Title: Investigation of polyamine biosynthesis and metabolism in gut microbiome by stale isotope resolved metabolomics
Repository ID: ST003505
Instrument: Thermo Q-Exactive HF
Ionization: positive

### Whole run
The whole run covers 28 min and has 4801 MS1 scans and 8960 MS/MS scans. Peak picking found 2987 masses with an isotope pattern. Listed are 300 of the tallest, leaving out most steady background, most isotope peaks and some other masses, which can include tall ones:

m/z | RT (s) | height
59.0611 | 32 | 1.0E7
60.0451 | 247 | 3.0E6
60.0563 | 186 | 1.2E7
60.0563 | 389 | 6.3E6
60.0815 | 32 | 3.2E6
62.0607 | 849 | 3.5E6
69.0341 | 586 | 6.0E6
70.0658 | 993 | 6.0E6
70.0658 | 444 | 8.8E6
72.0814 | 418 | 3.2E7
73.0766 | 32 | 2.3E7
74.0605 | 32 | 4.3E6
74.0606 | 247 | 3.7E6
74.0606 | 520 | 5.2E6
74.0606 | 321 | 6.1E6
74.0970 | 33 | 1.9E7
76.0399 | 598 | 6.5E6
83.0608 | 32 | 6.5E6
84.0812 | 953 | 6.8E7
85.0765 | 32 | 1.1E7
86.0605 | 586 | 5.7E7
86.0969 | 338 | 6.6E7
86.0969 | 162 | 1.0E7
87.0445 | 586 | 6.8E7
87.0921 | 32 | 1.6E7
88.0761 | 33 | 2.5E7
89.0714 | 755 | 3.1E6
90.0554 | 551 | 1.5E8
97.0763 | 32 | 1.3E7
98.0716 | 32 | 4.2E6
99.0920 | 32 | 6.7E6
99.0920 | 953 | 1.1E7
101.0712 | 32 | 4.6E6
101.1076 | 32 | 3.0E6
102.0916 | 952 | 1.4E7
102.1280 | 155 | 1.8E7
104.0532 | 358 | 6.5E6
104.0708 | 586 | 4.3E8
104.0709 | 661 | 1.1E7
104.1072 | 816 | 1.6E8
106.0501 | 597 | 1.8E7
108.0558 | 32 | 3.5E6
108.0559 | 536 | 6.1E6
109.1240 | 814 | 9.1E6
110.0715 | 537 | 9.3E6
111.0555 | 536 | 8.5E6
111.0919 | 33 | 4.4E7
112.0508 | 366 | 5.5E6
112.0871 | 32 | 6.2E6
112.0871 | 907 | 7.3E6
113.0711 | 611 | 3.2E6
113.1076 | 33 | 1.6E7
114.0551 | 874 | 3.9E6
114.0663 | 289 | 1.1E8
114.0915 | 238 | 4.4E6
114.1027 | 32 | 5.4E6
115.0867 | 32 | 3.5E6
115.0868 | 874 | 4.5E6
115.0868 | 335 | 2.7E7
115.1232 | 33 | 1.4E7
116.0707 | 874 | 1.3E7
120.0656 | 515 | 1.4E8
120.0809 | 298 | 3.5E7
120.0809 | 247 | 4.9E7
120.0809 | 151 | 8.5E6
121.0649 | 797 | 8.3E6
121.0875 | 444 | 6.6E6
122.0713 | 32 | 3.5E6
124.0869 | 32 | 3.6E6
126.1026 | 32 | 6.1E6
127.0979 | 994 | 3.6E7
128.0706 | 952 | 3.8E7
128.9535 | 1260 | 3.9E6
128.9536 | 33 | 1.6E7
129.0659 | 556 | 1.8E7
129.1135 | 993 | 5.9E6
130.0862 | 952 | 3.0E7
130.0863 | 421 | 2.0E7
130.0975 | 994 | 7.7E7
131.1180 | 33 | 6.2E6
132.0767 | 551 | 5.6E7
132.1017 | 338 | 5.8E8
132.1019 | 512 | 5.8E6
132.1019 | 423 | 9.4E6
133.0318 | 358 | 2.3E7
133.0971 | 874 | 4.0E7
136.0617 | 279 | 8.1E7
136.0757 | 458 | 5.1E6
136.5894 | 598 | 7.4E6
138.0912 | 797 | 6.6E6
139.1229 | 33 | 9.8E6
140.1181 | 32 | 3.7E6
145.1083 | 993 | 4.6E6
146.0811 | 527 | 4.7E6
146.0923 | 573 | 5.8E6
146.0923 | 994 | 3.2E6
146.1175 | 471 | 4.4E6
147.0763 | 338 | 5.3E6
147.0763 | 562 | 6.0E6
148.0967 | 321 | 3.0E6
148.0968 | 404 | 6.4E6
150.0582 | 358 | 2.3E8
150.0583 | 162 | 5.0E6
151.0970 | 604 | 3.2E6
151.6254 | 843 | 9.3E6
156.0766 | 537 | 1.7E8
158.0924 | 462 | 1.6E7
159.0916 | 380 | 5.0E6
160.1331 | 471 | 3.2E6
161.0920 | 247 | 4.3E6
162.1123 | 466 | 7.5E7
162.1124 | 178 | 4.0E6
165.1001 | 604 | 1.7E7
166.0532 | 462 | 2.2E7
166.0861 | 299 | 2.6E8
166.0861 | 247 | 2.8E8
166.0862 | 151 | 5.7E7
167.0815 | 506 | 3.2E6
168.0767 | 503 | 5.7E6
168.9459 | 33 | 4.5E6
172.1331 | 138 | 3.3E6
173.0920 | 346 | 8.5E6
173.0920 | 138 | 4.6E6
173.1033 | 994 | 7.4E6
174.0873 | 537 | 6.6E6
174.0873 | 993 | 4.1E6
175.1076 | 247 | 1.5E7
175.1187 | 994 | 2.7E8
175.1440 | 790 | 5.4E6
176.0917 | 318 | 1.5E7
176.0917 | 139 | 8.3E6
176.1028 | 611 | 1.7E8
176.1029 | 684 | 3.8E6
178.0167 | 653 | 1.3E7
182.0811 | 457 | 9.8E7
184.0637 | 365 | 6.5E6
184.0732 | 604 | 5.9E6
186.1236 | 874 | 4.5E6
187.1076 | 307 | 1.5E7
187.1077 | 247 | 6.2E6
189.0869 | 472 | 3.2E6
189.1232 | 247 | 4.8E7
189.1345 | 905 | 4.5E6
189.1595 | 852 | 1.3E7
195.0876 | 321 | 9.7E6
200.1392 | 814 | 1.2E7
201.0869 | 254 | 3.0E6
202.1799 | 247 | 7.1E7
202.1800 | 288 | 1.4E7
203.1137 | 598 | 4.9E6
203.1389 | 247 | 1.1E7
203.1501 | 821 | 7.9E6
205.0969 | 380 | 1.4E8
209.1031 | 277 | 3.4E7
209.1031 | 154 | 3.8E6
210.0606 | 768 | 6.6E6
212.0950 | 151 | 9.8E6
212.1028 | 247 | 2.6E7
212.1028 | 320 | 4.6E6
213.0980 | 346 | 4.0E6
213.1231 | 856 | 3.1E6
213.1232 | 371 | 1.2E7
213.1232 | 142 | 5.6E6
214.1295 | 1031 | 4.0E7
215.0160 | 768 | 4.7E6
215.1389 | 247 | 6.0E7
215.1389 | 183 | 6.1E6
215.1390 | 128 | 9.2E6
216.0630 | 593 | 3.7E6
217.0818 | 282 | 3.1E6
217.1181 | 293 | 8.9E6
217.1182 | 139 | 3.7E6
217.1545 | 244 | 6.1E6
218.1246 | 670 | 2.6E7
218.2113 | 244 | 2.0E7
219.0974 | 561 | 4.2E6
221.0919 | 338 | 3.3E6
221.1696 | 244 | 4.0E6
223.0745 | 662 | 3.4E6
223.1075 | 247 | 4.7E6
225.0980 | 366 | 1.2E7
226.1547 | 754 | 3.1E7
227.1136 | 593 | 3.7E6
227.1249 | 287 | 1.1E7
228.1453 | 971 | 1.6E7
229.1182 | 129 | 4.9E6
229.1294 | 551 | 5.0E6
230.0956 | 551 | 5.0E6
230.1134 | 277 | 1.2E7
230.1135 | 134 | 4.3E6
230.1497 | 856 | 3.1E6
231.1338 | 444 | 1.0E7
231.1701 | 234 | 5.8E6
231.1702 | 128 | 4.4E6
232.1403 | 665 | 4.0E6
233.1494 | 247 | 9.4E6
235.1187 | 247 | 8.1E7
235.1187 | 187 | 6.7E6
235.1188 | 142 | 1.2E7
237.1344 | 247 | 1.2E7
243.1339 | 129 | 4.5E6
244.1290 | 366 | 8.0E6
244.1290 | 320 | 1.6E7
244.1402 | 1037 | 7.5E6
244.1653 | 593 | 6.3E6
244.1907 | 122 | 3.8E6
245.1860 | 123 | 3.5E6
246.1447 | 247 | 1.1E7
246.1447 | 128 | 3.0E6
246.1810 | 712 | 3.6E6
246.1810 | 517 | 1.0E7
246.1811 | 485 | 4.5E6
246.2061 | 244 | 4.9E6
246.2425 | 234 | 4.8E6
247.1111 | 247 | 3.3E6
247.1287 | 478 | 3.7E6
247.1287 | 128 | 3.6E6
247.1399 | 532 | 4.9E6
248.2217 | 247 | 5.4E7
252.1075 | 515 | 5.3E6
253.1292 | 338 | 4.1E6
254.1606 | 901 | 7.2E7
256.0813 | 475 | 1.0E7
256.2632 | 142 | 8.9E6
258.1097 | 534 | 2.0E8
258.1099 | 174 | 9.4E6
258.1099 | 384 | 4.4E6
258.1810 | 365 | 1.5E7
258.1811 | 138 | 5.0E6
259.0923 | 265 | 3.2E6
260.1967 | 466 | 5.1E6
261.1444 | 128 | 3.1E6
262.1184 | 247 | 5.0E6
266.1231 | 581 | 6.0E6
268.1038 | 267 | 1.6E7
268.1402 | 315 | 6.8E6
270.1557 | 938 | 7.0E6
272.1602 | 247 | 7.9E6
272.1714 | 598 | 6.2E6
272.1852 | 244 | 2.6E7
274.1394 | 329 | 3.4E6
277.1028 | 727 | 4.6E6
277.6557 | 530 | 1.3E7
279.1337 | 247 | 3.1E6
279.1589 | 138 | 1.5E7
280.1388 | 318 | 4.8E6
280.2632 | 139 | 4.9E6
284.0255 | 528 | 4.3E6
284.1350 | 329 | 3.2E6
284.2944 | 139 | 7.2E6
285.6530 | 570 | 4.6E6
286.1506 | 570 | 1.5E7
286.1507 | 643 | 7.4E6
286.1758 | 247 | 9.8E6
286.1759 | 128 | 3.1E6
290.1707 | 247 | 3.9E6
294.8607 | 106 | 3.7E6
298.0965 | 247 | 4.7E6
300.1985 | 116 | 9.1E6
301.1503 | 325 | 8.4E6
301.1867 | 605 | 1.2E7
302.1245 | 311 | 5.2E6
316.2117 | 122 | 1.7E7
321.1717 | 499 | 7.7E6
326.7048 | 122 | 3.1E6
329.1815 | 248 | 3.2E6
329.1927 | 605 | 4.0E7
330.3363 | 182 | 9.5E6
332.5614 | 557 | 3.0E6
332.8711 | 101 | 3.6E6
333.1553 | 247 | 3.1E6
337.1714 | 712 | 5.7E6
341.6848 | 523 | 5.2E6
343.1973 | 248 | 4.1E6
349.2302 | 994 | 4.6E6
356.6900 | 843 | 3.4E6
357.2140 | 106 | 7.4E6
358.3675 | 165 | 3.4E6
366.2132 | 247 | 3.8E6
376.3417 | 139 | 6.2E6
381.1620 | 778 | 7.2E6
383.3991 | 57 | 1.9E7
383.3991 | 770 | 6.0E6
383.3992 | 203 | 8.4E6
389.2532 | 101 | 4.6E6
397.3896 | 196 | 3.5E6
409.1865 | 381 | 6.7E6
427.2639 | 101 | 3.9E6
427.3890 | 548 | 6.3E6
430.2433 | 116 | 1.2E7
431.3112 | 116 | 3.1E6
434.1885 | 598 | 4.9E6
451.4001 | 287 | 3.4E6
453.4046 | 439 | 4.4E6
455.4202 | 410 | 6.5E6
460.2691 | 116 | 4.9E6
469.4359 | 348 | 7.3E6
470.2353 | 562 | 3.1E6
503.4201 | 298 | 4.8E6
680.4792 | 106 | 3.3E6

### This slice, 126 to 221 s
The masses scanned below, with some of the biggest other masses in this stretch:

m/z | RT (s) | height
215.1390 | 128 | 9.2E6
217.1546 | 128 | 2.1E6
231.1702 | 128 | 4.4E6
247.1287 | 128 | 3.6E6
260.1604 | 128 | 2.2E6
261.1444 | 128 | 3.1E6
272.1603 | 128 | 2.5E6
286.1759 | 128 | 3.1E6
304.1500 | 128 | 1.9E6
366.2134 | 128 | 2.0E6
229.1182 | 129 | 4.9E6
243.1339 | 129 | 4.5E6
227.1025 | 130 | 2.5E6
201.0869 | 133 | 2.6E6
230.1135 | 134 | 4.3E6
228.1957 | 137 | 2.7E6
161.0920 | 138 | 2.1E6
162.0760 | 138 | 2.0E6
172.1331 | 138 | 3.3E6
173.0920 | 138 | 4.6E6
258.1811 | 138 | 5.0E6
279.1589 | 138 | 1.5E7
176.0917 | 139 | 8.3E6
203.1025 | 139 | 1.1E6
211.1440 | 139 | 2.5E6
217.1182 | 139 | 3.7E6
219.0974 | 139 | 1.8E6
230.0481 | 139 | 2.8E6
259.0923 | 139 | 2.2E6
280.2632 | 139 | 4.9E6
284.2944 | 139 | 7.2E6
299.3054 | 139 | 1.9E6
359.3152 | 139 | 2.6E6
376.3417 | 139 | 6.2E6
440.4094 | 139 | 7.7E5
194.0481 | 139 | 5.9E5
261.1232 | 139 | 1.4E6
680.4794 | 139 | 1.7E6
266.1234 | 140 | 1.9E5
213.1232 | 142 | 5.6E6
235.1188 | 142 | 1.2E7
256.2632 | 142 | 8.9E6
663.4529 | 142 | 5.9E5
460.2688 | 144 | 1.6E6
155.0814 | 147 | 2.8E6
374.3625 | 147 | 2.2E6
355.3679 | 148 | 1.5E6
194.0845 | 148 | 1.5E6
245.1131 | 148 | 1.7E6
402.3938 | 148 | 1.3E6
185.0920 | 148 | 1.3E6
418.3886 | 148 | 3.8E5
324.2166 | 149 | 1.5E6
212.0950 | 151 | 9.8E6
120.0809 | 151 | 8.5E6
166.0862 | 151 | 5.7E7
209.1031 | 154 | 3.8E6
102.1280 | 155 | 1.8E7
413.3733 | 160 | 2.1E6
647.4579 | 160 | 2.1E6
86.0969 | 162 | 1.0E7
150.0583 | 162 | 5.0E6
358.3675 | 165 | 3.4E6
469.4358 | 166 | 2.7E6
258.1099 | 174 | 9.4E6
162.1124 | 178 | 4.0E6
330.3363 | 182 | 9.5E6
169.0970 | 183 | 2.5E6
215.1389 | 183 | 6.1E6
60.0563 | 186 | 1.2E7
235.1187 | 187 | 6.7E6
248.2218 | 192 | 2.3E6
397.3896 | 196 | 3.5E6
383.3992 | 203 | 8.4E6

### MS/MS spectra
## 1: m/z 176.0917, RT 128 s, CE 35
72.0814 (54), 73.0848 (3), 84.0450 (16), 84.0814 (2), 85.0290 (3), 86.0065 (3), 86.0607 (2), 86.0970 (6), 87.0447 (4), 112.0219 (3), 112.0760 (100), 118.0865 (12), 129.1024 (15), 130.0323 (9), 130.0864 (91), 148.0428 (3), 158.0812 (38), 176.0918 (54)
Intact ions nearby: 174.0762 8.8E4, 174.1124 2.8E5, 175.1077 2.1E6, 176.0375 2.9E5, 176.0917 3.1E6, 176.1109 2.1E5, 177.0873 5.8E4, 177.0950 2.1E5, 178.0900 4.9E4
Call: Ion formula C7H14NO4+; adduct and structure open. Estimated probability 1.00. Class: Carboxylic acids and derivatives.
Fragment ions: 72.0814 C4H10N+; 84.0450 C4H6NO+ loss of C3H8O3; 86.0970 C5H12N+ loss of C2H2O4; 87.0447 C4H7O2+ loss of C3H7NO2; 112.0760 C6H10NO+ loss of CH2O2 + H2O; 118.0865 C5H12NO2+ loss of C2H2O2; 130.0864 C6H12NO2+ loss of CH2O2; 158.0812 C7H12NO3+ loss of H2O; 176.0918 C7H14NO4+ (precursor)

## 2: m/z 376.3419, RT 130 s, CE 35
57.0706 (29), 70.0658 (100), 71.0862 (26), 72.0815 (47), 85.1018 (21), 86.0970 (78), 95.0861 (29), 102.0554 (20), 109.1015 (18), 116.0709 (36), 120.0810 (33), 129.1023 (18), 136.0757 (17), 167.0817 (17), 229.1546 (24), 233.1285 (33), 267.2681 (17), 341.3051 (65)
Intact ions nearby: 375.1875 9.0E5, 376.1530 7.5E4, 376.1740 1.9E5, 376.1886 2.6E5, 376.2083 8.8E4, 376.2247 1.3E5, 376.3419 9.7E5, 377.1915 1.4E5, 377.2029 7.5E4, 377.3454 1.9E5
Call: Ion formula C21H46NO4+; adduct and structure open. Estimated probability 1.00.
Fragment ions: 57.0706 C4H9+; 71.0862 C5H11+; 85.1018 C6H13+; 95.0861 C7H11+; 109.1015 C8H13+; 267.2681 C18H35O+; 341.3051 C21H41O3+ loss of H2O + NH3

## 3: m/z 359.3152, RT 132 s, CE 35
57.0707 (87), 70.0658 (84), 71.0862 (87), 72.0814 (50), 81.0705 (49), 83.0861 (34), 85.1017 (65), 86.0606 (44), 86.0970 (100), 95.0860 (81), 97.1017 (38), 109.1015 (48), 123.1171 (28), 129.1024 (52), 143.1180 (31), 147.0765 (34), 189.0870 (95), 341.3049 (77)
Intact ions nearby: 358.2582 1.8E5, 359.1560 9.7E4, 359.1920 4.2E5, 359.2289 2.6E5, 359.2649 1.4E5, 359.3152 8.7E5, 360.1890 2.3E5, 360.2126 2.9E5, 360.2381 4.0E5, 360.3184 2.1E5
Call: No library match. No formula scored well. Losses from the precursor: H2O to 341.3049. Small ions: 147.0765 C5H11N2O3+, 143.1180 C7H15N2O+, 129.1024 C6H13N2O+, 123.1171 C9H15+, 109.1015 C8H13+, 97.1017 C7H13+, 95.0860 C7H11+, 86.0970 C5H12N+, 86.0606 C4H8NO+, 85.1017 C6H13+, 83.0861 C6H11+, 81.0705 C6H9+, 72.0814 C4H10N+, 71.0862 C5H11+, 70.0658 C4H8N+. The spectrum may be mixed.

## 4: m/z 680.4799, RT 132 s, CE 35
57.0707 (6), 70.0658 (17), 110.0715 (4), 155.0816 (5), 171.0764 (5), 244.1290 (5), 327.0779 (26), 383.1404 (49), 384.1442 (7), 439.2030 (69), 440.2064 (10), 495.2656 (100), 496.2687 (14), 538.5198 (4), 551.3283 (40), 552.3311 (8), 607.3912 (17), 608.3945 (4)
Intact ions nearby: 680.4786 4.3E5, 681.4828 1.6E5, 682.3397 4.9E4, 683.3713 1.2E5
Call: Likely Tris(2,4-di-tert-butylphenyl)phosphate, CC(C)(C)c1ccc(OP(=O)(Oc2ccc(C(C)(C)C)cc2C(C)(C)C)Oc2ccc(C(C)(C)C)cc2C(C)(C)C)c(C(C)(C)C)c1 (C42H63O4P, [M+NH4]+). Estimated probability 0.83. Class: Organic phosphoric acids and derivatives.
Ranked candidates for C42H63O4P [M+NH4]+: 0.83 Tris(2,4-di-tert-butylphenyl)phosphate, CC(C)(C)c1ccc(OP(=O)(Oc2ccc(C(C)(C)C)cc2C(C)(C)C)Oc2ccc(C(C)(C)C)cc2C(C)(C)C)c(C(C)(C)C)c1; 0.17 other
Fragment ions: 57.0707 C4H9+ (piece *C(C)(C)C); 327.0779 C18H16O4P+; 383.1404 C22H24O4P+; 439.2030 C26H32O4P+; 495.2656 C30H40O4P+; 551.3283 C34H48O4P+; 607.3912 C38H56O4P+ loss of C4H11N

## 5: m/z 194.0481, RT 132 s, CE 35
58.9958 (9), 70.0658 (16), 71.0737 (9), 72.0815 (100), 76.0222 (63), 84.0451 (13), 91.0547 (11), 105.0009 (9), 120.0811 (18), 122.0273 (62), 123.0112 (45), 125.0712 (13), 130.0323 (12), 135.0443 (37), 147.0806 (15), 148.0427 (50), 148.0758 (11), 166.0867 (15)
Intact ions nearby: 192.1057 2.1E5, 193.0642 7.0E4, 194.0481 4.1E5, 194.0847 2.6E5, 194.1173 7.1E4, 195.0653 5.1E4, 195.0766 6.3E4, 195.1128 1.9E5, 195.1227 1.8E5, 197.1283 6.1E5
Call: Likely formula C6H11NO4S ([M+H]+, ion C6H12NO4S+). Estimated probability 0.80. Class: Carboxylic acids and derivatives.
Ranked candidates for C6H11NO4S [M+H]+: 0.21 Lactoylcysteine, CC(O)C(=O)NC(CS)C(=O)O; 0.79 other
Fragment ions: 58.9958 C2H3S+; 70.0658 C4H8N+; 72.0815 C4H10N+; 76.0222 C2H6NS+; 84.0451 C4H6NO+; 105.0009 C3H5O2S+ loss of C3H7NO2; 122.0273 C3H8NO2S+ loss of C3H4O2; 123.0112 C3H7O3S+ loss of C3H5NO; 130.0323 C5H8NOS+ loss of CH2O2 + H2O; 148.0427 C5H10NO2S+ loss of CH2O2

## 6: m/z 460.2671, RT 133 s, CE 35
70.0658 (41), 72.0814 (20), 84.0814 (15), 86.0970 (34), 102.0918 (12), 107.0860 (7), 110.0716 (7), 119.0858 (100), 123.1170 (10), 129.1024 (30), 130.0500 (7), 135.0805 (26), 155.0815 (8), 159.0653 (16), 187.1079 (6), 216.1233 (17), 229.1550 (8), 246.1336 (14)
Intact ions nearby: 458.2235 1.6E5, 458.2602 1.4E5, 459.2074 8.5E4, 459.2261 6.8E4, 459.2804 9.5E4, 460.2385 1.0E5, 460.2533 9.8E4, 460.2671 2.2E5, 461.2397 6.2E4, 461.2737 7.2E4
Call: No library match. No formula scored well. Small ions: 155.0815 C7H11N2O2+, 135.0805 C9H11O+, 130.0500 C5H8NO3+, 129.1024 C6H13N2O+, 123.1170 C9H15+, 119.0858 C9H11+, 110.0716 C5H8N3+, 107.0860 C8H11+, 102.0918 C5H12NO+, 86.0970 C5H12N+, 84.0814 C5H10N+, 72.0814 C4H10N+, 70.0658 C4H8N+.

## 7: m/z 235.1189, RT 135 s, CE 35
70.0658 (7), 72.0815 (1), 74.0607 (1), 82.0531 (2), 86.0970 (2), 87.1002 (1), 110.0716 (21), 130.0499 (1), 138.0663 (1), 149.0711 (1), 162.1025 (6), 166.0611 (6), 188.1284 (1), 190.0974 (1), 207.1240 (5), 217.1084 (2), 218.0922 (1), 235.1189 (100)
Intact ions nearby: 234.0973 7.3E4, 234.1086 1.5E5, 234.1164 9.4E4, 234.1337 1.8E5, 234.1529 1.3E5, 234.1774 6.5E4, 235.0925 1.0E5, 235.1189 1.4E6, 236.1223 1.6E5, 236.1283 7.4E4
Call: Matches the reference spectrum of Cyclo(his-pro). Formula C11H14N4O2, ion [M+H]+, structure O=C1NC(Cc2cnc[nH]2)C(=O)N2CCCC12. No standard was run, so an isomer is possible. (Organic acids and derivatives / Carboxylic acids and derivatives).
Fragment ions: 70.0658 C4H8N+; 110.0716 C5H8N3+; 138.0663 C6H8N3O+ loss of C5H7NO; 162.1025 C9H12N3+ loss of C2H3NO2; 166.0611 C7H8N3O2+ loss of C4H7N; 190.0974 C10H12N3O+ loss of CH3NO; 207.1240 C10H15N4O+ loss of CO; 217.1084 C11H13N4O+ loss of H2O; 235.1189 C11H15N4O2+ (precursor)

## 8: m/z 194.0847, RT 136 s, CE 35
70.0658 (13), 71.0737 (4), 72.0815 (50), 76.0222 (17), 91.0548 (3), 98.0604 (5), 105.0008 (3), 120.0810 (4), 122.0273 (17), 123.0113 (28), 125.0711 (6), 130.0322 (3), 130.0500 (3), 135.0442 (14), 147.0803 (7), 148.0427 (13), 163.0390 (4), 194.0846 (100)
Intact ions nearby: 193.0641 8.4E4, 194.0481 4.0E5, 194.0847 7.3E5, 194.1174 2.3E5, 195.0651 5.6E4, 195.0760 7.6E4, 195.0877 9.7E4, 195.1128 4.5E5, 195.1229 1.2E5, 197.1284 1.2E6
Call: Best ion formula, uncertain: C7H16NO3S+. A better scan would help confirm this. Estimated probability 0.76.
Ranked candidates: 0.11 3-[2-hydroxypropyl(methyl)amino]propane-1-sulfonic acid, CC(O)CN(C)CCCS(=O)(=O)O as [M+H-H2O]+; 0.09 C=C[N+](C)(C)CCCS(=O)(=O)O as [M]+ (in silico); 0.03 C[N+](C)(CCO)CCCS(=O)(=O)[O-] as [M+H-H2O]+; 0.77 other
Fragment ions: 70.0658 C4H8N+; 72.0815 C4H10N+; 76.0222 C2H6NS+; 91.0548 C7H7+; 98.0604 C5H8NO+; 105.0008 C3H5O2S+ loss of C4H11NO; 122.0273 C3H8NO2S+ loss of C4H8O; 123.0113 C3H7O3S+ loss of C4H9N; 130.0322 C5H8NOS+; 130.0500 C5H8NO3+; 148.0427 C5H10NO2S+ loss of C2H6O; 194.0846 C7H16NO3S+ (precursor)

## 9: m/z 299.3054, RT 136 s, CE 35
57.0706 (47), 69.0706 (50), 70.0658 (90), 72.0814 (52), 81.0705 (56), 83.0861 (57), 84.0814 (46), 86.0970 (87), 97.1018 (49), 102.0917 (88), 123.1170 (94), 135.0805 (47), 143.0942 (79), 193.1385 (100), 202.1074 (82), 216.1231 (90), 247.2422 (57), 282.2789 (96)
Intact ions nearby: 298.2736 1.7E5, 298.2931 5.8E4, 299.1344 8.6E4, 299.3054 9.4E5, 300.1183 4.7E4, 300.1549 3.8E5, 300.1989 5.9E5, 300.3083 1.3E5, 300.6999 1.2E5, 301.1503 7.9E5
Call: Best ion formula, uncertain: C18H39N2O+. Estimated probability 0.86.
Fragment ions: 57.0706 C4H9+; 69.0706 C5H9+; 70.0658 C4H8N+; 72.0814 C4H10N+; 81.0705 C6H9+; 83.0861 C6H11+; 84.0814 C5H10N+; 86.0970 C5H12N+; 97.1018 C7H13+; 102.0917 C5H12NO+; 123.1170 C9H15+; 282.2789 C18H36NO+ loss of NH3

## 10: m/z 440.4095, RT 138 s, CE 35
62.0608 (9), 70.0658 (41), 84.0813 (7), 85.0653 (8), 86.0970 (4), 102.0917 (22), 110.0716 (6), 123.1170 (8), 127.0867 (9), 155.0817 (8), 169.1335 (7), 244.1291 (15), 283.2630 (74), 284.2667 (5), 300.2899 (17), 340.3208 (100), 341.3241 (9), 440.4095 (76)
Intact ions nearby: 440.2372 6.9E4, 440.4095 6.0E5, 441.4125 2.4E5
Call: Likely formula C27H53NO3 ([M+H]+, ion C27H54NO3+). Estimated probability 0.93.
Ranked candidates for C27H53NO3 [M+H]+: 0.20 CCCCCCCCCCCCCCCC(=O)OCCN1C(C)(C)CC(O)CC1(C)C (in silico); 0.80 other
Fragment ions: 62.0608 C2H8NO+; 70.0658 C4H8N+; 84.0813 C5H10N+; 85.0653 C5H9O+; 86.0970 C5H12N+; 102.0917 C5H12NO+; 123.1170 C9H15+; 283.2630 C18H35O2+; 300.2899 C18H38NO2+; 340.3208 C21H42NO2+; 440.4095 C27H54NO3+ (precursor)

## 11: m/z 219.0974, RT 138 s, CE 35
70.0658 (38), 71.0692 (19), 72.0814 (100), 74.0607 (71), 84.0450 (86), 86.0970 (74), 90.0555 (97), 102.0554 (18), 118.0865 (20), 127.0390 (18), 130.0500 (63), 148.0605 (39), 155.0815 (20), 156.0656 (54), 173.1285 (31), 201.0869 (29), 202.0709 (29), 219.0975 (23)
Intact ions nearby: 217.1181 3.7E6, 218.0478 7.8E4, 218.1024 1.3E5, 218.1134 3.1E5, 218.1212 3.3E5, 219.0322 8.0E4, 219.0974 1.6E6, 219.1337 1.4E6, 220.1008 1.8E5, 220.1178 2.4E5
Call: Likely formula C8H14N2O5 ([M+H]+, ion C8H15N2O5+). Estimated probability 0.95. Class: Carboxylic acids and derivatives.
Ranked candidates for C8H14N2O5 [M+H]+: 0.10 CC(NC(=O)CCC(N)C(=O)O)C(=O)O; 0.90 other
Fragment ions: 70.0658 C4H8N+; 72.0814 C4H10N+; 74.0607 C3H8NO+; 84.0450 C4H6NO+; 86.0970 C5H12N+; 90.0555 C3H8NO2+; 102.0554 C4H8NO2+; 118.0865 C5H12NO2+; 127.0390 C6H7O3+ loss of C2H8N2O2; 130.0500 C5H8NO3+ loss of C3H7NO2; 148.0605 C5H10NO4+ loss of C3H5NO; 155.0815 C7H11N2O2+ loss of CH2O2 + H2O; 156.0656 C7H10NO3+ loss of CH5NO2; 201.0869 C8H13N2O4+ loss of H2O; 202.0709 C8H12NO5+ loss of NH3; 219.0975 C8H15N2O5+ (precursor)

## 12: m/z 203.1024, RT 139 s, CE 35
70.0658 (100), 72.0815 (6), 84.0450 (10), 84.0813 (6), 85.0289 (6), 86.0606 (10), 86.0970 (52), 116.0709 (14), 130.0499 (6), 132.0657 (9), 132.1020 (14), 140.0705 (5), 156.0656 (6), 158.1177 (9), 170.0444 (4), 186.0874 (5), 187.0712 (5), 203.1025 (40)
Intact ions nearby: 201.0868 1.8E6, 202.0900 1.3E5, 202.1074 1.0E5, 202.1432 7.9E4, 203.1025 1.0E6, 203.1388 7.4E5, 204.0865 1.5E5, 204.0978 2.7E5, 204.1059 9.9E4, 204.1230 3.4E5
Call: Likely formula C8H14N2O4 ([M+H]+, ion C8H15N2O4+). Estimated probability 0.94. Class: Carboxylic acids and derivatives.
Fragment ions: 70.0658 C4H8N+; 72.0815 C4H10N+; 84.0450 C4H6NO+; 84.0813 C5H10N+; 85.0289 C4H5O2+; 86.0606 C4H8NO+; 86.0970 C5H12N+; 116.0709 C5H10NO2+ loss of C3H5NO2; 130.0499 C5H8NO3+ loss of C3H7NO; 132.0657 C5H10NO3+ loss of C3H5NO; 132.1020 C6H14NO2+ loss of C2HNO2; 140.0705 C7H10NO2+ loss of CH5NO2; 156.0656 C7H10NO3+ loss of CH5NO; 187.0712 C7H11N2O4+ loss of CH4; 203.1025 C8H15N2O4+ (precursor)

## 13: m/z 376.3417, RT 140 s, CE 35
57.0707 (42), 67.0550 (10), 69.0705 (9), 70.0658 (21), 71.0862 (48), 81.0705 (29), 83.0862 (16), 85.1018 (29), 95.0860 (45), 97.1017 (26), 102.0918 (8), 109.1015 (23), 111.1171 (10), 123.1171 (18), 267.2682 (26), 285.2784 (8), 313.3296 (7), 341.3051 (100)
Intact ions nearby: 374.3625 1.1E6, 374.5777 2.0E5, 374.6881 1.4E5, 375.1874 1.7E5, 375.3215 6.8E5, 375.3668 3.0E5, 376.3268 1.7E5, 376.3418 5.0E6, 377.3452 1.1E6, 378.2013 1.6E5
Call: Ion formula C21H46NO4+; adduct and structure open. Estimated probability 1.00. Class: Glycerolipids.
Fragment ions: 57.0707 C4H9+; 67.0550 C5H7+; 69.0705 C5H9+; 71.0862 C5H11+; 81.0705 C6H9+; 83.0862 C6H11+; 85.1018 C6H13+; 95.0860 C7H11+; 97.1017 C7H13+; 109.1015 C8H13+; 111.1171 C8H15+; 123.1171 C9H15+; 267.2682 C18H35O+; 341.3051 C21H41O3+ loss of H2O + NH3

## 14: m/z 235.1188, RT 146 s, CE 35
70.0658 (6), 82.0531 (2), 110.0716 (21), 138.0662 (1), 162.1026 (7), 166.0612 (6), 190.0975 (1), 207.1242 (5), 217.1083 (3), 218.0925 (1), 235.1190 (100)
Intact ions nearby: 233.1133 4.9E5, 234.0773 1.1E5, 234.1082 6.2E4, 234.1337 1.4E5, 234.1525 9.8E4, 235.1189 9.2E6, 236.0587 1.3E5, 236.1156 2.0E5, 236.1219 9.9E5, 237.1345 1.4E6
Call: [M+H]+, C11H14N4O2, O=C1NC(Cc2cnc[nH]2)C(=O)N2CCCC12, Cyclo(his-pro) [level 2] Isomers are not excluded. Compound class: Organic acids and derivatives / Carboxylic acids and derivatives.
Fragment ions: 70.0658 C4H8N+; 110.0716 C5H8N3+; 138.0662 C6H8N3O+ loss of C5H7NO; 162.1026 C9H12N3+ loss of C2H3NO2; 166.0612 C7H8N3O2+ loss of C4H7N; 190.0975 C10H12N3O+ loss of CH3NO; 207.1242 C10H15N4O+ loss of CO; 217.1083 C11H13N4O+ loss of H2O; 235.1190 C11H15N4O2+ (precursor)

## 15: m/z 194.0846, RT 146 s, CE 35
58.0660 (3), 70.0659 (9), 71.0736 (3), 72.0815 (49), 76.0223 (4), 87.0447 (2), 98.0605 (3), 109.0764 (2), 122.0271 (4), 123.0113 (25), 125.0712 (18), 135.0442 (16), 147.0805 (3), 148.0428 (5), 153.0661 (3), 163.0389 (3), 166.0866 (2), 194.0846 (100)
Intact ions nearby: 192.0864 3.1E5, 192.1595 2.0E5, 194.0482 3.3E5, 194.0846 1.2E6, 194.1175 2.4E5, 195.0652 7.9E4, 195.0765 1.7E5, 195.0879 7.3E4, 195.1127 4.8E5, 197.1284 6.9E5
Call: Likely formula C7H17NO4S ([M+H-H2O]+, ion C7H16NO3S+). A better scan would help confirm this. Estimated probability 0.71.
Ranked candidates for C7H17NO4S [M+H-H2O]+: 0.32 3-[2-hydroxypropyl(methyl)amino]propane-1-sulfonic acid, CC(O)CN(C)CCCS(=O)(=O)O; 0.68 other
Fragment ions: 58.0660 C3H8N+; 70.0659 C4H8N+; 72.0815 C4H10N+; 76.0223 C2H6NS+; 87.0447 C4H7O2+; 98.0605 C5H8NO+; 122.0271 C3H8NO2S+ loss of C4H8O; 123.0113 C3H7O3S+ loss of C4H9N; 148.0428 C5H10NO2S+ loss of C2H6O; 194.0846 C7H16NO3S+ (precursor)

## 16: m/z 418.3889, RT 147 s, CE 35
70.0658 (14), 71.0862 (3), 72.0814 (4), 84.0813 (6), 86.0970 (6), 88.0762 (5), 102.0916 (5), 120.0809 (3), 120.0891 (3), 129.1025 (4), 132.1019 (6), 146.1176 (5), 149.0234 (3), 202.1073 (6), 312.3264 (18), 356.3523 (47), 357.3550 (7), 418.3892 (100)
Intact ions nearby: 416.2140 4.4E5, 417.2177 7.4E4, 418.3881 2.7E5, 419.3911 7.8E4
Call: Best ion formula, uncertain: C24H52NO4+. Estimated probability 0.89. Class: Organonitrogen compounds.
Fragment ions: 70.0658 C4H8N+; 71.0862 C5H11+; 72.0814 C4H10N+; 84.0813 C5H10N+; 86.0970 C5H12N+; 88.0762 C4H10NO+; 102.0916 C5H12NO+; 120.0809 C8H10N+; 132.1019 C6H14NO2+; 146.1176 C7H16NO2+; 312.3264 C20H42NO+; 356.3523 C22H46NO2+ loss of C2H6O2; 418.3892 C24H52NO4+ (precursor)

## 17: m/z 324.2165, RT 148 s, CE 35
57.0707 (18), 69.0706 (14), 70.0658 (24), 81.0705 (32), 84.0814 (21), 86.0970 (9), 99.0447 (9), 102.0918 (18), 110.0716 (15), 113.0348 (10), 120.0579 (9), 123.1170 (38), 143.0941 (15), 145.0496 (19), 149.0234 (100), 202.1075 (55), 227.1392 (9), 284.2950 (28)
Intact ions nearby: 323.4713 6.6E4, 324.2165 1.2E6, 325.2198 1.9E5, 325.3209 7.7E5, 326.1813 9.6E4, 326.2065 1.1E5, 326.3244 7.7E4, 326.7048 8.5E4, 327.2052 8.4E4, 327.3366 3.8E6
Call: Ion formula C18H30NO4+; adduct and structure open. Estimated probability 0.96.
Fragment ions: 57.0707 C4H9+; 69.0706 C5H9+; 70.0658 C4H8N+; 81.0705 C6H9+; 84.0814 C5H10N+; 86.0970 C5H12N+; 99.0447 C5H7O2+; 102.0918 C5H12NO+; 123.1170 C9H15+; 145.0496 C6H9O4+; 149.0234 C8H5O3+; 202.1075 C9H16NO4+

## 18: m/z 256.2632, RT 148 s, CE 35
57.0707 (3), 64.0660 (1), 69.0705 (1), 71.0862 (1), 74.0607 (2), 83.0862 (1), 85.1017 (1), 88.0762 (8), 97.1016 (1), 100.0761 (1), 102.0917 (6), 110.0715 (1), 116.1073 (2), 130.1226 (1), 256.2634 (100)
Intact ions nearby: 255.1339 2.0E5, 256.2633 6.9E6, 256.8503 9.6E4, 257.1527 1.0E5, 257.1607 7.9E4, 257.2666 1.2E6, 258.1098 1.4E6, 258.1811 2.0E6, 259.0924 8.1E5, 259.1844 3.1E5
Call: [M+H]+ of Palmitamide (C16H33NO); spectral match. C(CCCCCCCC)CCCCCCC(N)=O Shorthand FA 16:0 amide. The spectrum does not place double bonds or branches. Compound class: Lipids and lipid-like molecules > Fatty Acyls.
Fragment ions: 57.0707 C4H9+; 69.0705 C5H9+; 71.0862 C5H11+; 74.0607 C3H8NO+; 83.0862 C6H11+; 85.1017 C6H13+; 88.0762 C4H10NO+; 97.1016 C7H13+; 100.0761 C5H10NO+; 102.0917 C5H12NO+; 116.1073 C6H14NO+; 130.1226 C7H16NO+; 256.2634 C16H34NO+ (precursor)

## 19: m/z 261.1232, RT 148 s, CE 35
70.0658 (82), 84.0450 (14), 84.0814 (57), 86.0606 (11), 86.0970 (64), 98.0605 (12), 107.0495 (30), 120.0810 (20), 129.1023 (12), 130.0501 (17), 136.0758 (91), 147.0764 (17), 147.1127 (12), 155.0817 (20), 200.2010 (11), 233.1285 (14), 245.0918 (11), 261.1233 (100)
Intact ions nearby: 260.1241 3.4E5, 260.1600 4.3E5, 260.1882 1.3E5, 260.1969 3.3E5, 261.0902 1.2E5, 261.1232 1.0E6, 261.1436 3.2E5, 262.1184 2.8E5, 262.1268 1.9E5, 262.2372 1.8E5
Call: Ion formula C14H17N2O3+; adduct and structure open. Estimated probability 1.00. Class: Carboxylic acids and derivatives.
Fragment ions: 70.0658 C4H8N+; 84.0450 C4H6NO+; 84.0814 C5H10N+; 86.0606 C4H8NO+; 86.0970 C5H12N+; 98.0605 C5H8NO+; 107.0495 C7H7O+; 120.0810 C8H10N+; 129.1023 C6H13N2O+; 130.0501 C5H8NO3+; 136.0758 C8H10NO+; 147.0764 C5H11N2O3+; 155.0817 C7H11N2O2+; 233.1285 C13H17N2O2+ loss of CO; 245.0918 C13H13N2O3+ loss of CH4; 261.1233 C14H17N2O3+ (precursor)

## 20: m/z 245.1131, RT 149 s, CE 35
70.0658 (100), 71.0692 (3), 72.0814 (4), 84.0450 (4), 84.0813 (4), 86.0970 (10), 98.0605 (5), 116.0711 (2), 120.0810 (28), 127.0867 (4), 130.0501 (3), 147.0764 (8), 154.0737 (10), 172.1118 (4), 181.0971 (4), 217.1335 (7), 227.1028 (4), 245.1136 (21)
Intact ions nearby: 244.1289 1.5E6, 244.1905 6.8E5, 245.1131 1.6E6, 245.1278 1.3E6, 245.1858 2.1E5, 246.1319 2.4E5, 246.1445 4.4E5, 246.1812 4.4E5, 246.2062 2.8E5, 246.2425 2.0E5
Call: Best ion formula, uncertain: C10H17N2O5+. This spectrum alone may not be enough to confirm it. Estimated probability 0.78. The spectrum may be mixed.
Ranked candidates for C10H16N2O5 [M+H]+: 0.45 Prolylglutamic acid, O=C(O)CCC(NC(=O)C1CCCN1)C(=O)O; 0.55 other
Fragment ions: 70.0658 C4H8N+; 72.0814 C4H10N+; 84.0813 C5H10N+; 86.0970 C5H12N+; 98.0605 C5H8NO+; 120.0810 C8H10N+; 127.0867 C6H11N2O+; 147.0764 C5H11N2O3+ loss of C5H6O2; 154.0737 C7H10N2O2+•; 181.0971 C9H13N2O2+ loss of CH2O2 + H2O; 245.1136 C10H17N2O5+ (precursor)

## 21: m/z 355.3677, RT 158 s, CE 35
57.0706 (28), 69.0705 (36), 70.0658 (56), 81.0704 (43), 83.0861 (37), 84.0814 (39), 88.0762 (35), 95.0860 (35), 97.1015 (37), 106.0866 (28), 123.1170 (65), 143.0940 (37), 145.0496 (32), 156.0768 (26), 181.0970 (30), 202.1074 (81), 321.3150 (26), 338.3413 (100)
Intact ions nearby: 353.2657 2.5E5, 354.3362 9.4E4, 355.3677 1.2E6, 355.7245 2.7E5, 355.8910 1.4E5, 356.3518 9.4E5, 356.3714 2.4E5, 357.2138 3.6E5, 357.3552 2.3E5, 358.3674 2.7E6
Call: Ion formula C22H47N2O+; adduct and structure open. Estimated probability 0.97.
Fragment ions: 57.0706 C4H9+; 69.0705 C5H9+; 70.0658 C4H8N+; 81.0704 C6H9+; 83.0861 C6H11+; 84.0814 C5H10N+; 88.0762 C4H10NO+; 95.0860 C7H11+; 97.1015 C7H13+; 123.1170 C9H15+

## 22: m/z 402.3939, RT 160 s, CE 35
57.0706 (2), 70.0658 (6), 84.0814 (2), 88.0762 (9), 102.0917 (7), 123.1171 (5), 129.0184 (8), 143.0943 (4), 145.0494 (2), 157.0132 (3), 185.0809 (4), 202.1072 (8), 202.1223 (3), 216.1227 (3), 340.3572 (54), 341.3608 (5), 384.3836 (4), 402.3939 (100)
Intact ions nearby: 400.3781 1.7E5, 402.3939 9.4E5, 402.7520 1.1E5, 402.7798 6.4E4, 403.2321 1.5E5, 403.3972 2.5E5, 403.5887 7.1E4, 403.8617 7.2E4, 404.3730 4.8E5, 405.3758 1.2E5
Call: Likely formula C24H51NO3 ([M+H]+, ion C24H52NO3+). Estimated probability 0.83.
Ranked candidates for C24H51NO3 [M+H]+: 0.29 2-[2-(2-hydroxyethoxy)ethyl-octadecylamino]ethanol, CCCCCCCCCCCCCCCCCCN(CCO)CCOCCO; 0.71 other
Fragment ions: 70.0658 C4H8N+; 84.0814 C5H10N+; 88.0762 C4H10NO+; 102.0917 C5H12NO+; 123.1171 C9H15+; 340.3572 C22H46NO+ loss of C2H6O2; 384.3836 C24H50NO2+ loss of H2O; 402.3939 C24H52NO3+ (precursor)

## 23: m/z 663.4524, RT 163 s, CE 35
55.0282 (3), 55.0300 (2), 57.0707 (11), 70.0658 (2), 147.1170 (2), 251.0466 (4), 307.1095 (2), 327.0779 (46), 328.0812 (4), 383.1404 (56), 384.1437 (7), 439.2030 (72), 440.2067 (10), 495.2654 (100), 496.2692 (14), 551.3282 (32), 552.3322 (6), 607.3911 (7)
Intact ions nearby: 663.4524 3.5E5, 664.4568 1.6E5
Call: This mass peaks at the same time as that of scan 4, and the two masses fit one molecule, C42H63O4P, as [M+NH4]+ there and [M+H]+ here. Likely Tris(2,4-di-tert-butylphenyl)phosphate, CC(C)(C)c1ccc(OP(=O)(Oc2ccc(C(C)(C)C)cc2C(C)(C)C)Oc2ccc(C(C)(C)C)cc2C(C)(C)C)c(C(C)(C)C)c1 or a close isomer (C42H63O4P, [M+H]+). Estimated probability 0.78. Class: Organic phosphoric acids and derivatives.
Ranked candidates for C42H63O4P [M+H]+: 0.38 Tris(2,4-di-tert-butylphenyl)phosphate, CC(C)(C)c1ccc(OP(=O)(Oc2ccc(C(C)(C)C)cc2C(C)(C)C)Oc2ccc(C(C)(C)C)cc2C(C)(C)C)c(C(C)(C)C)c1; 0.05 tris(3,5-ditert-butylphenyl) phosphate, CC(C)(C)c1cc(OP(=O)(Oc2cc(C(C)(C)C)cc(C(C)(C)C)c2)Oc2cc(C(C)(C)C)cc(C(C)(C)C)c2)cc(C(C)(C)C)c1; 0.05 tris[2-(2,4,4-trimethylpentan-2-yl)phenyl] phosphate, CC(C)(C)CC(C)(C)c1ccccc1OP(=O)(Oc1ccccc1C(C)(C)CC(C)(C)C)Oc1ccccc1C(C)(C)CC(C)(C)C; 0.52 other
Fragment ions: 57.0707 C4H9+; 251.0466 C12H12O4P+; 327.0779 C18H16O4P+; 383.1404 C22H24O4P+; 439.2030 C26H32O4P+; 495.2654 C30H40O4P+; 551.3282 C34H48O4P+; 607.3911 C38H56O4P+ loss of C4H8

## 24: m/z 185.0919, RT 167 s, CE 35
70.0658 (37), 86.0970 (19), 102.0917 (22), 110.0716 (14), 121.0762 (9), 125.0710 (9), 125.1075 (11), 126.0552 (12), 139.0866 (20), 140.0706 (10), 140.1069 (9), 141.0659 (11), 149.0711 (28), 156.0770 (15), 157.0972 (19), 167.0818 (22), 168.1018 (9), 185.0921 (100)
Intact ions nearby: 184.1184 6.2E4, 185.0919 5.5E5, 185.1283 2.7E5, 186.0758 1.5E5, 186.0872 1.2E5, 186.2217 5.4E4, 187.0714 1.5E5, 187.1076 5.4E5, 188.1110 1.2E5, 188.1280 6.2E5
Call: Ion formula C8H13N2O3+; adduct and structure open. Estimated probability 0.99.
Fragment ions: 70.0658 C4H8N+; 86.0970 C5H12N+ loss of C3HNO3; 102.0917 C5H12NO+ loss of C3HNO2; 121.0762 C7H9N2+ loss of CH2O2 + H2O; 125.0710 C6H9N2O+ loss of C2H4O2; 126.0552 C6H8NO2+ loss of C2H5NO; 139.0866 C7H11N2O+ loss of CH2O2; 140.0706 C7H10NO2+ loss of CH3NO; 141.0659 C6H9N2O2+ loss of C2H4O; 149.0711 C8H9N2O+ loss of 2 H2O; 157.0972 C7H13N2O2+ loss of CO; 167.0818 C8H11N2O2+ loss of H2O; 185.0921 C8H13N2O3+ (precursor)

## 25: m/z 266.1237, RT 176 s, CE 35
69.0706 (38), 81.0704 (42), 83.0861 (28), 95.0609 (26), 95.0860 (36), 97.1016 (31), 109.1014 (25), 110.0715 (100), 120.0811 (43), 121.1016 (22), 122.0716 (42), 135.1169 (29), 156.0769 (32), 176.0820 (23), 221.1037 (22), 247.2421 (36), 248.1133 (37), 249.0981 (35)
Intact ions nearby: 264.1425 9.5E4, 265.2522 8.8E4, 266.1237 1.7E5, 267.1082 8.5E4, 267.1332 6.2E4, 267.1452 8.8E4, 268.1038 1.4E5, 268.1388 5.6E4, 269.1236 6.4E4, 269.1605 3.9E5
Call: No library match. Ranked ion formulas (unconfirmed): C11H16N5O3+ 0.30. Losses from the precursor: NH3 to 249.0981, H2O to 248.1133, CH3NO to 221.1037. Small ions: 156.0769 C6H10N3O2+, 122.0716 C6H8N3+, 110.0715 C5H8N3+, 95.0609 C5H7N2+.

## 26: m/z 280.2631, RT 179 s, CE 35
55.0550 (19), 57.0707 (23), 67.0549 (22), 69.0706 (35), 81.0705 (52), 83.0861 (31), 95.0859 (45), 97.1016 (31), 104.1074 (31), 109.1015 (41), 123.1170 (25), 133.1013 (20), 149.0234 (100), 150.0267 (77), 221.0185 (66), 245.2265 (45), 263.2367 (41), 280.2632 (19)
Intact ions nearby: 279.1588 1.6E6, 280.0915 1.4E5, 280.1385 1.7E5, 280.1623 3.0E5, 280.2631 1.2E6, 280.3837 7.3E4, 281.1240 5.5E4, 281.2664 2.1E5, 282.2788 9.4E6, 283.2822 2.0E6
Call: Best ion formula, uncertain: C18H34NO+. Estimated probability 0.54.
Fragment ions: 55.0550 C4H7+; 57.0707 C4H9+; 67.0549 C5H7+; 69.0706 C5H9+; 81.0705 C6H9+; 83.0861 C6H11+; 95.0859 C7H11+; 97.1016 C7H13+; 104.1074 C5H14NO+; 109.1015 C8H13+; 123.1170 C9H15+; 133.1013 C10H13+; 245.2265 C18H29+ loss of H2O + NH3; 263.2367 C18H31O+ loss of NH3; 280.2632 C18H34NO+ (precursor)

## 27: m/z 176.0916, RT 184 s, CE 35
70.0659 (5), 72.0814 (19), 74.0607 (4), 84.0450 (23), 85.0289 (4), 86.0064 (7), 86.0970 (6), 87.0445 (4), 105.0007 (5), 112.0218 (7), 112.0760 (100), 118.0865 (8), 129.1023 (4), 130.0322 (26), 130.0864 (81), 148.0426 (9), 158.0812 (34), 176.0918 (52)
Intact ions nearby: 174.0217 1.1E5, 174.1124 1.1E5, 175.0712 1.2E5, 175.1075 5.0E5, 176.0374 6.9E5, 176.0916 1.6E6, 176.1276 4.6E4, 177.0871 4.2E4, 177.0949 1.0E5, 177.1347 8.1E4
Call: Ion formula C7H14NO4+; adduct and structure open. Estimated probability 1.00. Class: Carboxylic acids and derivatives.
Fragment ions: 70.0659 C4H8N+; 72.0814 C4H10N+; 74.0607 C3H8NO+; 84.0450 C4H6NO+ loss of C3H8O3; 86.0970 C5H12N+ loss of C2H2O4; 112.0760 C6H10NO+ loss of CH2O2 + H2O; 118.0865 C5H12NO2+ loss of C2H2O2; 130.0864 C6H12NO2+ loss of CH2O2; 158.0812 C7H12NO3+ loss of H2O; 176.0918 C7H14NO4+ (precursor)

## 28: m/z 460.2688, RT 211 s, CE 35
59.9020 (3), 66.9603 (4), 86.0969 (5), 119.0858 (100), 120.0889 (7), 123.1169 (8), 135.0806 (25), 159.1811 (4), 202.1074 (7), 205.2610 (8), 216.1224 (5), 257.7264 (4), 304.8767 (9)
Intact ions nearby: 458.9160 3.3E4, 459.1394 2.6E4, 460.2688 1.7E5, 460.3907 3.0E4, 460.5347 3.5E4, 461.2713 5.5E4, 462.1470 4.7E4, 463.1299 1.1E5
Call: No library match. Ranked ion formulas (unconfirmed): C26H38NO6+ 0.79. Under C26H38NO6+: peaks explained: 202.1074 C9H16NO4+, 135.0806 C9H11O+, 123.1169 C9H15+, 119.0858 C9H11+, 86.0969 C5H12N+.

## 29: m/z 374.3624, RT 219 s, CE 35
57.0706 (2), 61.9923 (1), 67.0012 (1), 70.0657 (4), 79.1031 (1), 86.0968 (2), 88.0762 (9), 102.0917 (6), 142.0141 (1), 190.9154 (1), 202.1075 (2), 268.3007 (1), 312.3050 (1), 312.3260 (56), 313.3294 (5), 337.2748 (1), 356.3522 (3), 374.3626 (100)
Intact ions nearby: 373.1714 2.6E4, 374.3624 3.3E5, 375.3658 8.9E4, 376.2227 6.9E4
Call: Tentatively 2-[hexadecyl-[2-(2-hydroxyethoxy)ethyl]amino]ethanol, CCCCCCCCCCCCCCCCN(CCO)CCOCCO or a related isomer (C22H47NO3, [M+H]+). Estimated probability 0.60.
Fragment ions: 70.0657 C4H8N+; 86.0968 C5H12N+; 88.0762 C4H10NO+; 102.0917 C5H12NO+; 312.3260 C20H42NO+ loss of C2H6O2; 356.3522 C22H46NO2+ loss of H2O; 374.3626 C22H48NO3+ (precursor)

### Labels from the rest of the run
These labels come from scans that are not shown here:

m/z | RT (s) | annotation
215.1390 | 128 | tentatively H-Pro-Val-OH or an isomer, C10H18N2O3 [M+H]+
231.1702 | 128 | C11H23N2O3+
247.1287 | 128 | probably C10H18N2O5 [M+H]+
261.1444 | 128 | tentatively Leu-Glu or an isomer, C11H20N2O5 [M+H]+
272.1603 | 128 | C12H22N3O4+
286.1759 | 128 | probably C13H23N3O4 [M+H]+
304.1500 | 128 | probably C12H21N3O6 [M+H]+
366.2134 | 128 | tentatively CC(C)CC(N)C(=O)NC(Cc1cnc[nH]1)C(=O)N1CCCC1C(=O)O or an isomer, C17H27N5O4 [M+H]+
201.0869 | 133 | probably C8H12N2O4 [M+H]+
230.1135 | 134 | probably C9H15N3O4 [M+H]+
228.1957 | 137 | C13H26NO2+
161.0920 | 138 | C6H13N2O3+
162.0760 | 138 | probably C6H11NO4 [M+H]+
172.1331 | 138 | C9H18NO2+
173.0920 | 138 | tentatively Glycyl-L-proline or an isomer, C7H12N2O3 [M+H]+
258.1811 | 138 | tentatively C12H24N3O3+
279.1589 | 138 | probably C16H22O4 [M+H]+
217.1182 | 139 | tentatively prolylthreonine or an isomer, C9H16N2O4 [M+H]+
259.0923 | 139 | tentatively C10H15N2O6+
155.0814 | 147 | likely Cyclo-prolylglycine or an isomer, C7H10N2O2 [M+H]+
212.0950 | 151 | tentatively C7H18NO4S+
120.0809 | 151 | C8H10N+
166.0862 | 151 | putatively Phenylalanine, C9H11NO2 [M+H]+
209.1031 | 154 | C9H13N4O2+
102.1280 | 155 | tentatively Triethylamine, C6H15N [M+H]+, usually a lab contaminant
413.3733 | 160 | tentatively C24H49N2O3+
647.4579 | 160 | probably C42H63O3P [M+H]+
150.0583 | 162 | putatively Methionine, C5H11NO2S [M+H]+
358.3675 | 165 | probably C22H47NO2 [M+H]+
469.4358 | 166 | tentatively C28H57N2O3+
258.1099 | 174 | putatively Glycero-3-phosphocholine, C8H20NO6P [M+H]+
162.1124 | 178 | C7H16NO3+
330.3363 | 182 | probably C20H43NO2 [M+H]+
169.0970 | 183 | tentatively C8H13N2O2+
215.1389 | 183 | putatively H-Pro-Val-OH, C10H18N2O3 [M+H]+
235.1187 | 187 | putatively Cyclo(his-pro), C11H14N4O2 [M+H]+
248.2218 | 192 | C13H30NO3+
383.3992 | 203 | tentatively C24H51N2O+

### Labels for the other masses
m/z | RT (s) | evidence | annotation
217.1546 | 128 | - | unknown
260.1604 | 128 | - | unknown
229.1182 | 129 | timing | probably [M+H-H2O]+ of the molecule that gives 247.1287 (C10H18N2O5)
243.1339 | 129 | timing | probably [M+H-H2O]+ of the molecule that gives 261.1444 (tentatively Leu-Glu or an isomer)
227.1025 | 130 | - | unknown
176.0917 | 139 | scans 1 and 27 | C7H14NO4+
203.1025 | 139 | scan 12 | probably C8H14N2O4 [M+H]+
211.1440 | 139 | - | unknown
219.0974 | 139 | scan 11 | probably C8H14N2O5 [M+H]+
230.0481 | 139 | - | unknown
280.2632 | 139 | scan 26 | tentatively C18H34NO+
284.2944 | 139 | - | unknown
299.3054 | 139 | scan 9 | tentatively C18H39N2O+
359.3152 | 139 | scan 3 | unknown
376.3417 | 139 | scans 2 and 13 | C21H46NO4+
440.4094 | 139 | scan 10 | probably C27H53NO3 [M+H]+
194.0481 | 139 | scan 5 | probably C6H11NO4S [M+H]+
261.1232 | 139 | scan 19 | C14H17N2O3+
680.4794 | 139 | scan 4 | likely Tris(2,4-di-tert-butylphenyl)phosphate, C42H63O4P [M+NH4]+, usually a lab contaminant
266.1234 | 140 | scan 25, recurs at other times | unknown (perhaps background, or a peak's tail)
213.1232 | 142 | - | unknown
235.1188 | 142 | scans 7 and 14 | putatively Cyclo(his-pro), C11H14N4O2 [M+H]+
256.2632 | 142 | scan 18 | putatively Palmitamide or an isomer, C16H33NO [M+H]+, usually a lab contaminant
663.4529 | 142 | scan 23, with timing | probably [M+H]+ of the molecule that gives 680.4794 (likely Tris(2,4-di-tert-butylphenyl)phosphate), usually a lab contaminant
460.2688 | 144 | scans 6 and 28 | unknown
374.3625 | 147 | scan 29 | tentatively 2-[hexadecyl-[2-(2-hydroxyethoxy)ethyl]amino]ethanol or an isomer, C22H47NO3 [M+H]+, usually a lab contaminant
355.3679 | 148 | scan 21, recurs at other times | C22H47N2O+ (perhaps background, or a peak's tail)
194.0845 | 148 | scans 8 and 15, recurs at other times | probably C7H17NO4S [M+H-H2O]+ (perhaps background, or a peak's tail)
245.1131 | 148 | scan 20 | tentatively C10H17N2O5+ (the spectrum may be mixed)
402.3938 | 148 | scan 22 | probably C24H51NO3 [M+H]+
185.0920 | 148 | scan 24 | C8H13N2O3+
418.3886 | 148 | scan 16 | tentatively C24H52NO4+
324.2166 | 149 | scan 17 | C18H30NO4+
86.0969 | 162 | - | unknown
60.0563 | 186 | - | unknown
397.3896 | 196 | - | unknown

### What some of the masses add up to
- At 128 s, 2 masses probably come from one molecule, tentatively Leu-Glu or an isomer (C11H20N2O5): 261.1444 [M+H]+ and 243.1339 [M+H-H2O]+.
- At 128 s, 2 masses probably come from one molecule, C10H18N2O5: 247.1287 [M+H]+ and 229.1182 [M+H-H2O]+.
- At 139 s, 2 masses probably come from one molecule, likely Tris(2,4-di-tert-butylphenyl)phosphate (C42H63O4P), usually a lab contaminant: 680.4794 [M+NH4]+ and 663.4529 [M+H]+.